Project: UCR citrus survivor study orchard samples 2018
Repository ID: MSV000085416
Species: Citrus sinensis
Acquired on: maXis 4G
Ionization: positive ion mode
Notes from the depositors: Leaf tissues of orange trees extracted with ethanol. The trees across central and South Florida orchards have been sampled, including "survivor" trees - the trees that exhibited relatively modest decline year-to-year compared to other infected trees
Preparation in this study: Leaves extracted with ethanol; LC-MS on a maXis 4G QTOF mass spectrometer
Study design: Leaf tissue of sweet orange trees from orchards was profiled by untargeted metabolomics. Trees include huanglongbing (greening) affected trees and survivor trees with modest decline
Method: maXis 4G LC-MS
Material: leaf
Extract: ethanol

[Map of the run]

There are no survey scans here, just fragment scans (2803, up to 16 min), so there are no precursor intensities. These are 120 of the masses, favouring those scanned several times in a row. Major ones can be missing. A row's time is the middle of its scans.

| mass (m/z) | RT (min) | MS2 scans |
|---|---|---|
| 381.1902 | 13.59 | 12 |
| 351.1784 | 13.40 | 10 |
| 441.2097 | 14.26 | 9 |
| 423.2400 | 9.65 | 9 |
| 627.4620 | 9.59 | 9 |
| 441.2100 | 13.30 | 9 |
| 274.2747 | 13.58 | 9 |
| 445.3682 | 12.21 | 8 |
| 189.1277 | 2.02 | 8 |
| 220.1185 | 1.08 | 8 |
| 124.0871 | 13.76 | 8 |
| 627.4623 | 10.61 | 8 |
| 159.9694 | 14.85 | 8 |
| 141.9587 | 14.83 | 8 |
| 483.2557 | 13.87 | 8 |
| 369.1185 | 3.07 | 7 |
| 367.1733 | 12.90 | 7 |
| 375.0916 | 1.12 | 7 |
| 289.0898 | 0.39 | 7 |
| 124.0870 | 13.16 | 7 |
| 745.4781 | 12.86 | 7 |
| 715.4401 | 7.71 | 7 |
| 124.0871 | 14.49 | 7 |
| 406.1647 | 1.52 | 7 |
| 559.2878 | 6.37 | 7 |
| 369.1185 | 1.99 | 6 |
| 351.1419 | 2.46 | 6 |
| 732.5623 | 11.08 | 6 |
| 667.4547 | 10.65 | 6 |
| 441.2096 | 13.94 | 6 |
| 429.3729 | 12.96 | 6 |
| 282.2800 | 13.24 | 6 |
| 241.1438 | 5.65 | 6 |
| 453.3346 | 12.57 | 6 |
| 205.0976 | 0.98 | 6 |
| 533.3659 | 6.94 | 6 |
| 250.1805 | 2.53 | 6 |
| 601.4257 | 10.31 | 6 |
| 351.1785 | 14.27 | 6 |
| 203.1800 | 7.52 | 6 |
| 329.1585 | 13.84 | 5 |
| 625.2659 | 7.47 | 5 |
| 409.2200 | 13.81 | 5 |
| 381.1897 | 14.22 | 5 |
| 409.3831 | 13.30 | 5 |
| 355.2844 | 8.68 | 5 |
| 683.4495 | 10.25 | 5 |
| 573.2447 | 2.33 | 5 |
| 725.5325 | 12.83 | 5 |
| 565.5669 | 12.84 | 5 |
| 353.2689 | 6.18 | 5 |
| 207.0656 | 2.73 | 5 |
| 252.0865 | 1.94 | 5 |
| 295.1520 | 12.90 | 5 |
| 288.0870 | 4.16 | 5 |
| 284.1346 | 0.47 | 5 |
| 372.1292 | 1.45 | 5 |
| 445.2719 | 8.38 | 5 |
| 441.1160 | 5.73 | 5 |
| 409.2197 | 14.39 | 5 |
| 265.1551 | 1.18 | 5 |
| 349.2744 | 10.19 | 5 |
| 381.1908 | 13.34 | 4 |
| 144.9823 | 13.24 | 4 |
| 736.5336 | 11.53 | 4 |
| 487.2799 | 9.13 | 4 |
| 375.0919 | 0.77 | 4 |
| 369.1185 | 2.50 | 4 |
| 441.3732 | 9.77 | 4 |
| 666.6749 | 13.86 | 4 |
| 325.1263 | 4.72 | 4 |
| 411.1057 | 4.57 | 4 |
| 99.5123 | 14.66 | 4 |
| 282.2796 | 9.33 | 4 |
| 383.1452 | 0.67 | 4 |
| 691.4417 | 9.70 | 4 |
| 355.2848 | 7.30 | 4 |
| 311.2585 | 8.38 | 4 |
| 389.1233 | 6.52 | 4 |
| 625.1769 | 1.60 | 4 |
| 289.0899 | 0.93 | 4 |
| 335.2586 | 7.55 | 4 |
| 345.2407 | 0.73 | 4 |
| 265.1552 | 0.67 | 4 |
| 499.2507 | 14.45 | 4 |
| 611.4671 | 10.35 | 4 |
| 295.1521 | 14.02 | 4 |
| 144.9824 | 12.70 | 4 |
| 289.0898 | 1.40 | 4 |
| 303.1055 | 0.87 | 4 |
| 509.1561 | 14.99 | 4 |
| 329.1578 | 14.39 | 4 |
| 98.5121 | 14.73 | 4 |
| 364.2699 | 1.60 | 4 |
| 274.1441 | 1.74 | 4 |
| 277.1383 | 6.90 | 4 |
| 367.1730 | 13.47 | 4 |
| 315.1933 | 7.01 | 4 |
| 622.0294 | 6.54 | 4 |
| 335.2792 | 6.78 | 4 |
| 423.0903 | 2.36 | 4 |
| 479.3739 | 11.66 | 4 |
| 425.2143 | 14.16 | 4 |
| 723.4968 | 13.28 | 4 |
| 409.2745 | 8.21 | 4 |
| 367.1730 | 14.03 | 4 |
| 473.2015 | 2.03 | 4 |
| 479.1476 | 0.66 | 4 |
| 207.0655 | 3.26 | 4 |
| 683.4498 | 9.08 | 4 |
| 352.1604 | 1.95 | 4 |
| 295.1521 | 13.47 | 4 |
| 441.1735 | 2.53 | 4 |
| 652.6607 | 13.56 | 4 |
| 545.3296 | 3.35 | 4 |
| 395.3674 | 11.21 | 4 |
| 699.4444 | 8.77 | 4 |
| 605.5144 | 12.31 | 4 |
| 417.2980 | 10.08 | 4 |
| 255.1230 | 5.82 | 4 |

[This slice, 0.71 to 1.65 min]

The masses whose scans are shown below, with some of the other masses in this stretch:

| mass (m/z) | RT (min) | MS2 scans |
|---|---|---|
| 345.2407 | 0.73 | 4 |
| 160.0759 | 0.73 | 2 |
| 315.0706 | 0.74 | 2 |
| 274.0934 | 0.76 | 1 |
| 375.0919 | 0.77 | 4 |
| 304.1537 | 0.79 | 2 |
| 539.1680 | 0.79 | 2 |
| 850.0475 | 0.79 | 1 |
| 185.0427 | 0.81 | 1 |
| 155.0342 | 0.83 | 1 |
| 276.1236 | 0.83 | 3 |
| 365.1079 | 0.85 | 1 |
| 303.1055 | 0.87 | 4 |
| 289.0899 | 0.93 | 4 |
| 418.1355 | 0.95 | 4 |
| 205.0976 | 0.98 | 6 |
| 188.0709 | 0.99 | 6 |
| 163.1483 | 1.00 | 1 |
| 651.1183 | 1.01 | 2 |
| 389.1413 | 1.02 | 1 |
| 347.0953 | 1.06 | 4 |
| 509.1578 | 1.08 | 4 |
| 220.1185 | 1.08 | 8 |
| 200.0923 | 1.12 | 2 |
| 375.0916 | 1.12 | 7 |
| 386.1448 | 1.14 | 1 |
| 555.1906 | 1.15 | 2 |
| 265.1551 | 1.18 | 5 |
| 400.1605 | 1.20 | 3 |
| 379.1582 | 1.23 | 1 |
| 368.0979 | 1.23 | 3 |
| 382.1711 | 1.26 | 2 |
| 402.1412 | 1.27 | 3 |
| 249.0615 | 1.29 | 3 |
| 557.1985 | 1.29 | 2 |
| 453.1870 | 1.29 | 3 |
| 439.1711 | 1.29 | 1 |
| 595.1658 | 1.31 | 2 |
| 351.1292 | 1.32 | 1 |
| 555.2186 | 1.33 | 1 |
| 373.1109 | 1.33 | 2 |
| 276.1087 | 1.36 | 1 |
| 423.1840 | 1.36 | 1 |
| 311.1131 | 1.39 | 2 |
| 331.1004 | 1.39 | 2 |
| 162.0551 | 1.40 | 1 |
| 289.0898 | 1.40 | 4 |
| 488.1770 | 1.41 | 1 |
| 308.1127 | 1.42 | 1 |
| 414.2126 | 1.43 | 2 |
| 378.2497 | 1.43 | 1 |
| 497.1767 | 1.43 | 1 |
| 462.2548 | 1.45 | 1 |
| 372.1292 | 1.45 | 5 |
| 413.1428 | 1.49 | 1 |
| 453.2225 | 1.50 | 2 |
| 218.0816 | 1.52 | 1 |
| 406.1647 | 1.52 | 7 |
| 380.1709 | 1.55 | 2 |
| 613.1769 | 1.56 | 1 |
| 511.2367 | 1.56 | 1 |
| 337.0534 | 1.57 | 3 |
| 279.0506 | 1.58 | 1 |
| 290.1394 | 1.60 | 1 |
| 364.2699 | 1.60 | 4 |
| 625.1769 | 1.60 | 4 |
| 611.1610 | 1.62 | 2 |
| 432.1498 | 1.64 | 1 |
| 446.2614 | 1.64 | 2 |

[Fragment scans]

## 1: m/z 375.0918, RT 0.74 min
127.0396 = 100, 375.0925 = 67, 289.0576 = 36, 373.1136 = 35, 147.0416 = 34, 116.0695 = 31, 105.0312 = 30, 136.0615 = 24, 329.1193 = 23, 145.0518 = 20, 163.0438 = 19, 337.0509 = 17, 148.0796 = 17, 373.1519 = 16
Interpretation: Tentative composition C15H19O11+. This scan alone may not settle the call. Some main peaks are unassigned, so the spectrum may be mixed.

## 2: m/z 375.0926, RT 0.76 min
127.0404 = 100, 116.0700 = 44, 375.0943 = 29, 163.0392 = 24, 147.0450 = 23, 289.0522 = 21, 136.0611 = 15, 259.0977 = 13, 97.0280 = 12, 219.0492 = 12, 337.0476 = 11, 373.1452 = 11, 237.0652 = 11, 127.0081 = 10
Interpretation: Tentative composition C15H19O11+. This scan alone may not settle the call.

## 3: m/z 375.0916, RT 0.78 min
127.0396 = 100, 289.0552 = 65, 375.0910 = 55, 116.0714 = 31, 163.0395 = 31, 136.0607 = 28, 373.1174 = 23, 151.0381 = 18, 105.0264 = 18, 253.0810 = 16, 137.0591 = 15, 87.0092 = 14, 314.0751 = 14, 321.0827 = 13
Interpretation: Tentative composition C15H19O11+. This scan alone may not settle the call.

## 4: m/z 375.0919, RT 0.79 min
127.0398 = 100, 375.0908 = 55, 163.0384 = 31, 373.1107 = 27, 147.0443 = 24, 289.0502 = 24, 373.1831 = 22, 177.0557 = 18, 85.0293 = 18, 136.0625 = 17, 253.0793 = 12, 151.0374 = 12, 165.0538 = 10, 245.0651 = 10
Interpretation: Tentative composition C15H19O11+. This scan alone may not settle the call.

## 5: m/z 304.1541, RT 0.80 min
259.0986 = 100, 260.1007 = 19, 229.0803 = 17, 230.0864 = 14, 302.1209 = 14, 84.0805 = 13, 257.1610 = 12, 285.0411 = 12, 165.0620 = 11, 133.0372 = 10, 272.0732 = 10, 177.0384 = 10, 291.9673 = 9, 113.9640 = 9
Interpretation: Tentative composition C17H22NO4+. This scan alone may not settle the call.

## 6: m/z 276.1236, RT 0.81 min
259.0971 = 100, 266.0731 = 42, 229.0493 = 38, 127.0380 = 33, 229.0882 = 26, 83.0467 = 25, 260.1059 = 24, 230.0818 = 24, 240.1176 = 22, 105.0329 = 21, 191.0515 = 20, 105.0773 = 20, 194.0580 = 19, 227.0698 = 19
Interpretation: Neutral losses: NH3 to 259.0971, C2H6O to 230.0818. Assigned ions: 259.0971 C15H15O4+, 230.0818 C13H12NO3+, 227.0698 C14H11O3+, 105.0329 C7H5O+. Tentative composition C15H18NO4+. Some main peaks are unassigned, so the spectrum may be mixed.

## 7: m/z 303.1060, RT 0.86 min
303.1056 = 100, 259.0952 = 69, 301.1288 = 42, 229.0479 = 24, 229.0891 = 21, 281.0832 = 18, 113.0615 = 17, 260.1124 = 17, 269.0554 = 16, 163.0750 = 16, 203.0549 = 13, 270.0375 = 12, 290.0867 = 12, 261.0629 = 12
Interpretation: Not annotated.

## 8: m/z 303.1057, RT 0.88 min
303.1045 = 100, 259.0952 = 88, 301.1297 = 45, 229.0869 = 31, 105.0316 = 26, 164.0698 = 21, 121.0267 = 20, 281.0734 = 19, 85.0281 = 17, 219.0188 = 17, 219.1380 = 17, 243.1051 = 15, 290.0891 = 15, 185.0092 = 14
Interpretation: By mass alone: 85.0281 C4H5O2+.

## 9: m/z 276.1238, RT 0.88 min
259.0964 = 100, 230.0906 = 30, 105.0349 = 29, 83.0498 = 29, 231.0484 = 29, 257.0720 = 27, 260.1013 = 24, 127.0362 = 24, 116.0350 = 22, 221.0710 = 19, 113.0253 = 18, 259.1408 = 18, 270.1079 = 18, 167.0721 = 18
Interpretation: Neutral losses: NH3 to 259.0964. Fragment formulas: 259.0964 C15H15O4+, 116.0350 C4H6NO3+, 83.0498 C5H7O+. Tentative composition C15H18NO4+. Some main peaks are unassigned, so the spectrum may be mixed.

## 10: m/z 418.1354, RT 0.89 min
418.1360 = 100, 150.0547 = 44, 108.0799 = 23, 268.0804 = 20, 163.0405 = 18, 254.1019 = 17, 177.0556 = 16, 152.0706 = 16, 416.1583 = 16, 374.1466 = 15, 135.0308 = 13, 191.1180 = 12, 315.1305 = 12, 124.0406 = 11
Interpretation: Neutral losses: CO2 to 374.1466. Tentative composition C17H24NO11+. This scan alone may not settle the call.

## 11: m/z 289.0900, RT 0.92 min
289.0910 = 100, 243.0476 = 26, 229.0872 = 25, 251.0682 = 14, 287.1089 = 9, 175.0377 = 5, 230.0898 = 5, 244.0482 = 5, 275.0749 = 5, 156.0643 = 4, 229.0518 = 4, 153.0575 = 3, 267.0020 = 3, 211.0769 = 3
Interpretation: Neutral losses: C2H6O to 243.0476.

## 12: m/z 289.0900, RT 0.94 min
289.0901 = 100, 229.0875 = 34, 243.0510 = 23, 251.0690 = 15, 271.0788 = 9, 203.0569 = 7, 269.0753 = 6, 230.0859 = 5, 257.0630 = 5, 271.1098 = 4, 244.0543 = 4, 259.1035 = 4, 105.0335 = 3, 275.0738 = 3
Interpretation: Neutral losses: H2O to 271.0788, CH4O to 257.0630.

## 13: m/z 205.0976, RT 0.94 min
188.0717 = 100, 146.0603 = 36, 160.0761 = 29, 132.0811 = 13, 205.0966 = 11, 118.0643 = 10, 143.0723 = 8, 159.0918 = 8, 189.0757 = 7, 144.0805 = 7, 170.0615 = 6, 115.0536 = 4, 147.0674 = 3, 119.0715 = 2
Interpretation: Neutral losses: NH3 to 188.0717, CH3NO to 160.0761. Peaks explained: 188.0717 C11H10NO2+, 160.0761 C10H10NO+, 159.0918 C10H11N2+, 146.0603 C9H8NO+, 132.0811 C9H10N+, 118.0643 C8H8N+. [M+H]+ of C11H12N2O2, probably Tryptophan, NC(Cc1c[nH]c2ccccc12)C(=O)O. Class: Indoles and derivatives.
Structure candidates for C11H12N2O2 [M+H]+, most likely first:
0.82 Tryptophan, NC(Cc1c[nH]c2ccccc12)C(=O)O
0.18 something else

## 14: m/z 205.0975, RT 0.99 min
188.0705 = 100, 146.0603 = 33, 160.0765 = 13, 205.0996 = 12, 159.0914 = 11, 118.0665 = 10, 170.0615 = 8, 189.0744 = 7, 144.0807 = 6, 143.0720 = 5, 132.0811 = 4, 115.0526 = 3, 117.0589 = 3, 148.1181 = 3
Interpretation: Putatively Tryptophan (C11H12N2O2, [M+H]+): c1cccc2[nH]cc(CC(N)C(=O)O)c12 Ambiguous: O=C(O)CNCc1c[nH]c2ccccc12 fits too.

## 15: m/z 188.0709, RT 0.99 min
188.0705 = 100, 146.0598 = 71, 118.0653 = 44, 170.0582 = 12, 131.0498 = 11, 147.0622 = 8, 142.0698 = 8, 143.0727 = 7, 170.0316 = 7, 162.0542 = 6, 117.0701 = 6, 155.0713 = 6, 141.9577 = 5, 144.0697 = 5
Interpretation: Elutes with scan 13, and together they fit one molecule, C11H12N2O2, as [M+H]+ there and [M+H-NH3]+ here. The ion is then C11H10NO2+.

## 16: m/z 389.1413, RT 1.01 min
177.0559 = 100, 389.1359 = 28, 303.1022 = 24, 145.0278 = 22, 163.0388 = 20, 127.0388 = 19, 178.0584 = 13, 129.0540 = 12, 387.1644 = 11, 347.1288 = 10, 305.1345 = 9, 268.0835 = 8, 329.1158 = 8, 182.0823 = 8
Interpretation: By mass alone: 127.0388 C6H7O3+.

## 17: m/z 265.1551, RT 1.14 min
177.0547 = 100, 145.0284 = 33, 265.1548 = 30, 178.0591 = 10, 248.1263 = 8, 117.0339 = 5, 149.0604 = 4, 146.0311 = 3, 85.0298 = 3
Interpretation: Assigned ions: 177.0547 C10H9O3+, 149.0604 C9H9O2+, 145.0284 C9H5O2+, 117.0339 C8H5O+. Level 2: Feruloylputrescine | C14H20N2O3 | [M+H]+ | COc1cc(C=CC(=O)NCCCCN)ccc1O. Class: Phenylpropanoids and polyketides / Cinnamic acids and derivatives.

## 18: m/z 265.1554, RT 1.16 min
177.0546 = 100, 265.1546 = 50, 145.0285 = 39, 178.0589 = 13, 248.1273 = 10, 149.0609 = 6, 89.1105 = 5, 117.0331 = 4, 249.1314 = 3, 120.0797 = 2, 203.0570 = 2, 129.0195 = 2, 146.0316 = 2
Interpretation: Characteristic ions: 177.0546 feruloyl acylium. C14H20N2O3, seen as [M+H]+. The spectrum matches Feruloylputrescine, C(=Cc1ccc(O)c(OC)c1)C(=O)NCCCCN (MSI level 2). (Phenylpropanoids and polyketides / Cinnamic acids and derivatives)

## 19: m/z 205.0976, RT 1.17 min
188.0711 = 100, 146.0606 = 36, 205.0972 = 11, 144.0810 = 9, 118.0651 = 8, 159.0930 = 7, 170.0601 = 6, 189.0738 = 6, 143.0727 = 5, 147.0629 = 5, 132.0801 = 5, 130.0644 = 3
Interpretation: Assigned product ions: 188.0711 C11H10NO2+, 146.0606 C9H8NO+, 144.0810 C10H10N+, 118.0651 C8H8N+. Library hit: Tryptophan; C11H12N2O2; [M+H]+; c1ccc2c(CC(N)C(=O)O)c[nH]c2c1. The spectrum does not separate it from O=C(O)CNCc1c[nH]c2ccccc12. Belongs to Indoles and derivatives.

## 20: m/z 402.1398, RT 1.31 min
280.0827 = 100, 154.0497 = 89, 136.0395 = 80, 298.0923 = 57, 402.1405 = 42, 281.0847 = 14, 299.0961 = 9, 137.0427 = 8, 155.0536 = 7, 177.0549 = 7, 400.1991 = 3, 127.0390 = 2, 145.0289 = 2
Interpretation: Ion C17H24NO10+, likely [M+H]+ of C17H23NO10; structure open.
Structure candidates for C17H23NO10 [M+H]+, most likely first:
0.16 CC(C)(OC1OC(COC(=O)c2cc(N)ccc2O)C(O)C(O)C1O)C(=O)O (in silico)
0.03 CC(CC(=O)O)OC1OC(COC(=O)c2cc(N)ccc2O)C(O)C(O)C1O (in silico)
0.81 something else

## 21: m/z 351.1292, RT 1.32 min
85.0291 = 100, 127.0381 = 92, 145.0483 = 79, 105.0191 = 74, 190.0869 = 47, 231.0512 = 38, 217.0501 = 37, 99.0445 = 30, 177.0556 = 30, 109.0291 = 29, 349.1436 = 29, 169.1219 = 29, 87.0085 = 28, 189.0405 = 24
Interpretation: By mass alone: 109.0291 C6H5O2+, 99.0445 C5H7O2+, 85.0291 C4H5O2+.

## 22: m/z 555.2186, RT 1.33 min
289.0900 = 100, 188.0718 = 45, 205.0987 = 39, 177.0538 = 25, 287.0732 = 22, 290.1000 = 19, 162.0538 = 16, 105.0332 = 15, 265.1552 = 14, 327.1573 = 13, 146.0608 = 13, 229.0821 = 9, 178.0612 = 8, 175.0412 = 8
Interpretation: Unassigned.

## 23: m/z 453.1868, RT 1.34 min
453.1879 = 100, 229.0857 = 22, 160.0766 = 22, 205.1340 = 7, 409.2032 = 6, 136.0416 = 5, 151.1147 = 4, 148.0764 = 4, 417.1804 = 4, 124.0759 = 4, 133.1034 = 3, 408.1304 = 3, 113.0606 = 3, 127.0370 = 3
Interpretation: Tentative composition C24H30NaO7+. This scan alone may not settle the call.

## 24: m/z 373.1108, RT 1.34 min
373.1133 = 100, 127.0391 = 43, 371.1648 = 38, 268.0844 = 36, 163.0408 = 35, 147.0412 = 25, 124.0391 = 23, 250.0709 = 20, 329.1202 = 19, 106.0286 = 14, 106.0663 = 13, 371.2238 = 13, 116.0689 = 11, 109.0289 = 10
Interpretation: Neutral losses: CO2 to 329.1202. By mass alone: 127.0391 C6H7O3+, 109.0289 C6H5O2+.

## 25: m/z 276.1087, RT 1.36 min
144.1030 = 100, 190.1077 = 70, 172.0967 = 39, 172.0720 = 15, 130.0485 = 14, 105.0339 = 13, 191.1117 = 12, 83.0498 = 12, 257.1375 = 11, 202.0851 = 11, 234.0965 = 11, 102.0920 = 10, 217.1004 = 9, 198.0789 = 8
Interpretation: Neutral losses: C3H2O3 to 190.1077. Ion C11H18NO7+, likely [M+H]+ of C11H17NO7; structure open. This scan alone may not settle the call.

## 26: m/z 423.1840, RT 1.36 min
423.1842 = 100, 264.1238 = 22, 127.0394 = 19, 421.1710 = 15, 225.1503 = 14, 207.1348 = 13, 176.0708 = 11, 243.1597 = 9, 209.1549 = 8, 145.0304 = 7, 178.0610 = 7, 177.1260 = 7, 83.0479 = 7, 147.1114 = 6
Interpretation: By mass alone: 127.0394 C6H7O3+.

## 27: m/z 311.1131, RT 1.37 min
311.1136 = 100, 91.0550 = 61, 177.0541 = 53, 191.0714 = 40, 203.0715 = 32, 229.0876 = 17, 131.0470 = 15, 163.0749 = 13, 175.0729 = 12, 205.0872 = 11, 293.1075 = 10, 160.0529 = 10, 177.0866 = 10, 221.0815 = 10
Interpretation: Composition C15H19O7+; not identified further. This scan alone may not settle the call.

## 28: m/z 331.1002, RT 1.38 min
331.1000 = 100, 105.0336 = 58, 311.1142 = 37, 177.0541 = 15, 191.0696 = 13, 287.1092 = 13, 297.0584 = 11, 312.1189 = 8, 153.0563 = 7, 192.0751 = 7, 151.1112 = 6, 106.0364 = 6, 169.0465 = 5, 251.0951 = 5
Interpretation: Neutral losses: CO2 to 287.1092. Ion C12H20NaO9+, likely [M+Na]+ of C12H20O9; structure open. This scan alone may not settle the call.

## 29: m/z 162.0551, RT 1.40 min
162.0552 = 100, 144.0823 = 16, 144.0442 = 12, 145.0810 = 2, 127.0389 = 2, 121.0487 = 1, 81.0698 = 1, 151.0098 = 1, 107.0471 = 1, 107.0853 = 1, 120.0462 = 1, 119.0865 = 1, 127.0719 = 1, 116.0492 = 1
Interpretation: Neutral losses: H2O to 144.0442. Assigned product ions: 144.0442 C9H6NO+, 116.0492 C8H6N+. Ion C9H8NO2+, likely [M+H]+ of C9H7NO2; structure open.

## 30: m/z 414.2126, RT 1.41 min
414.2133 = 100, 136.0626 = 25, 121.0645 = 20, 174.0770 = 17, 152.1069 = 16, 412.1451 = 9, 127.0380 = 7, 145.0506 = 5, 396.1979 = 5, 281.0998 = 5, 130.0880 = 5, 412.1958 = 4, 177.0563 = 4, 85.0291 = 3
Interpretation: By mass alone: 152.1069 C9H14NO+, 85.0291 C4H5O2+.

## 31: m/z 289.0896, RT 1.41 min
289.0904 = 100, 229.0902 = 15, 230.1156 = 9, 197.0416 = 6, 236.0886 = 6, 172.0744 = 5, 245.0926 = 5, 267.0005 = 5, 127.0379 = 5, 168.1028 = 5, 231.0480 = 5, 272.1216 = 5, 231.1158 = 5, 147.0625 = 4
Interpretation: By mass alone: 168.1028 C9H14NO2+.

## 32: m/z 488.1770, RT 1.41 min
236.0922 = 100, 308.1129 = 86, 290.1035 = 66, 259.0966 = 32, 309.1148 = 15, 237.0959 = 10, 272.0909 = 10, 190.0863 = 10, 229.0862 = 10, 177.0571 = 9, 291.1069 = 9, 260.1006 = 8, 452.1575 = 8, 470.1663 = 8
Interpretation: Neutral losses: C6H12O6 to 308.1129. Fragment formulas: 308.1129 C15H18NO6+, 290.1035 C15H16NO5+, 259.0966 C15H15O4+, 236.0922 C12H14NO4+, 229.0862 C14H13O3+, 190.0863 C11H12NO2+. Ion C21H30NO12+, likely [M+H]+ of C21H29NO12; structure open.

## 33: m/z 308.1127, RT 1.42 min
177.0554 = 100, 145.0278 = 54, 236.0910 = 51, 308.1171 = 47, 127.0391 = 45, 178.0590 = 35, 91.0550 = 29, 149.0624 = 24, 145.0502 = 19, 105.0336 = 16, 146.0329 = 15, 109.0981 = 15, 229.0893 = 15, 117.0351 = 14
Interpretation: Neutral losses: C8H13NO5 to 105.0336. Peaks explained: 177.0554 C10H9O3+, 145.0278 C9H5O2+, 127.0391 C6H7O3+, 91.0550 C7H7+. Tentative composition C15H18NO6+.

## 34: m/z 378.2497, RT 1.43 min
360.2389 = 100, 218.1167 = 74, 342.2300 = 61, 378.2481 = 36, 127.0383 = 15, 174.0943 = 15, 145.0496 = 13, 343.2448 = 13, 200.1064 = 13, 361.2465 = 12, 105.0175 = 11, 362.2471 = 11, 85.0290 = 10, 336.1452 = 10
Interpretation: Neutral losses: H2O to 360.2389. Assigned ions: 360.2389 C18H34NO6+, 127.0383 C6H7O3+. Ion C18H36NO7+, likely [M+H]+ of C18H35NO7; structure open. Class: Pyrrolidines.

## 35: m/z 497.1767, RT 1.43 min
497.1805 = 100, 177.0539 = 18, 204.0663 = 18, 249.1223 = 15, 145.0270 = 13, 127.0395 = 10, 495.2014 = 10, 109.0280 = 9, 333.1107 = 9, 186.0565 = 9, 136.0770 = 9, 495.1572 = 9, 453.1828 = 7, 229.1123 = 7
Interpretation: By mass alone: 127.0395 C6H7O3+.

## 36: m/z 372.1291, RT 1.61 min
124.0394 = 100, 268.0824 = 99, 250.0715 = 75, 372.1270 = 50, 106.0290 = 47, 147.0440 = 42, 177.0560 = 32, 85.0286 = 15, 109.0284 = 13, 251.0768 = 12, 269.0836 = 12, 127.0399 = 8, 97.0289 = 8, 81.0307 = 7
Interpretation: By mass alone: 124.0394 C6H6NO2+, 109.0284 C6H5O2+, 97.0289 C5H5O2+, 85.0286 C4H5O2+.

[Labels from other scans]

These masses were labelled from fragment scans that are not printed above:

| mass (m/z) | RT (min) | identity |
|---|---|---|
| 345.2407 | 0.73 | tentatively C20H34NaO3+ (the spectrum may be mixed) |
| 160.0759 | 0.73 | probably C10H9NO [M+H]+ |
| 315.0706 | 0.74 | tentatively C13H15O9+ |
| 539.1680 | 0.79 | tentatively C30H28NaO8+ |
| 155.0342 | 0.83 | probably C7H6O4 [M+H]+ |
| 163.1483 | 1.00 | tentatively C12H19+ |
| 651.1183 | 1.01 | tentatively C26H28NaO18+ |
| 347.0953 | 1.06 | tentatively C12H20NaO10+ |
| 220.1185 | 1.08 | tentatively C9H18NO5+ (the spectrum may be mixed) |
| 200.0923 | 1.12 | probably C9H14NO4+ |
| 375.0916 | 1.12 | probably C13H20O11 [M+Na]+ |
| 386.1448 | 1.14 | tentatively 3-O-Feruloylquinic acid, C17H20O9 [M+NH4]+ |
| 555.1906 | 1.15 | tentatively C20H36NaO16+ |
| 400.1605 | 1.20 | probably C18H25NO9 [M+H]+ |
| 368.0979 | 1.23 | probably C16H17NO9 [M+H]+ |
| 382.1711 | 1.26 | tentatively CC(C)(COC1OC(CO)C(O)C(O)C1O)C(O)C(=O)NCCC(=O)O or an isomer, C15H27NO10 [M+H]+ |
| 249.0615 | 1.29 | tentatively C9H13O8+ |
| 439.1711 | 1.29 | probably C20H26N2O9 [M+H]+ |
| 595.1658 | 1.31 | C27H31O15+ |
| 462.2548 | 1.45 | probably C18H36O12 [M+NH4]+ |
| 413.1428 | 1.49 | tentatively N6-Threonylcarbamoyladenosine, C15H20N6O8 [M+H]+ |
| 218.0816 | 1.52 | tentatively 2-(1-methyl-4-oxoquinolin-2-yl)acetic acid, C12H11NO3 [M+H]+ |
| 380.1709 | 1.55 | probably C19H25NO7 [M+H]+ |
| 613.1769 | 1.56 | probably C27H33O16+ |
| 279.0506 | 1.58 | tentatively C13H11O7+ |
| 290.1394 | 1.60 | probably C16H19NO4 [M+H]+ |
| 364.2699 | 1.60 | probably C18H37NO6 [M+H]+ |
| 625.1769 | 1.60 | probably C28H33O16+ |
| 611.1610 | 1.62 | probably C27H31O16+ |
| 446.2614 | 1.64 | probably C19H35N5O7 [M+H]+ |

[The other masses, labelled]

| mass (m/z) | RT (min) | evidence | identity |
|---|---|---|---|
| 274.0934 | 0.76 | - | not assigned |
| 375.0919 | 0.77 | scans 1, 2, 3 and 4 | tentatively C15H19O11+ (the spectrum may be mixed) |
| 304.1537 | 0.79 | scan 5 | tentatively C17H22NO4+ |
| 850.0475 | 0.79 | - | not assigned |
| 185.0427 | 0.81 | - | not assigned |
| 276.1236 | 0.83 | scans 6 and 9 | tentatively C15H18NO4+ (the spectrum may be mixed) |
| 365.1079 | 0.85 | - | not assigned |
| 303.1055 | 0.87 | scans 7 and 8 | not assigned |
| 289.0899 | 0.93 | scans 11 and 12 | not assigned |
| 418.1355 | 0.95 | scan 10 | tentatively C17H24NO11+ |
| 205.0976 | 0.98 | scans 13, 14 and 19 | likely Tryptophan, C11H12N2O2 [M+H]+ |
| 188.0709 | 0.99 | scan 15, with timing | probably [M+H-NH3]+ of the molecule that gives 205.0976 (likely Tryptophan) |
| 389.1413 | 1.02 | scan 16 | not assigned |
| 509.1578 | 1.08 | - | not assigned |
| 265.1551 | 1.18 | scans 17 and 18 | putatively Feruloylputrescine, C14H20N2O3 [M+H]+ |
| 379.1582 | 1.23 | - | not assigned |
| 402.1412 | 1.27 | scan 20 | probably C17H23NO10 [M+H]+ |
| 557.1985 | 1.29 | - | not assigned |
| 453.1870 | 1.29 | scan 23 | tentatively C24H30NaO7+ |
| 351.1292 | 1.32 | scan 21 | not assigned |
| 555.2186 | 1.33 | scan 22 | not assigned |
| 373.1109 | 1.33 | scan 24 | not assigned |
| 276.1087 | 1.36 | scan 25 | probably C11H17NO7 [M+H]+ |
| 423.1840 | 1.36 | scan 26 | not assigned |
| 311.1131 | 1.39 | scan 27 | probably C15H19O7+ |
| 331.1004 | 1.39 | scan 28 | probably C12H20O9 [M+Na]+ |
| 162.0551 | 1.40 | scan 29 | probably C9H7NO2 [M+H]+ |
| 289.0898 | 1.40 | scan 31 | not assigned |
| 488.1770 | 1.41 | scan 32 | probably C21H29NO12 [M+H]+ |
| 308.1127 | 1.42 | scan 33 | tentatively C15H18NO6+ |
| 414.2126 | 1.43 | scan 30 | not assigned |
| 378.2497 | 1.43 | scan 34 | probably C18H35NO7 [M+H]+ |
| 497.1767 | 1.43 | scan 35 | not assigned |
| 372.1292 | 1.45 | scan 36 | not assigned |
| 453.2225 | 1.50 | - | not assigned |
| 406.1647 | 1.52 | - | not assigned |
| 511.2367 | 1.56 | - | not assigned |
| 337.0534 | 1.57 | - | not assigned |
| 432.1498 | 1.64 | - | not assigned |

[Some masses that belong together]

- At 0.98 min, 2 masses probably come from one molecule, likely Tryptophan (C11H12N2O2): 205.0976 [M+H]+ and 188.0709 [M+H-NH3]+.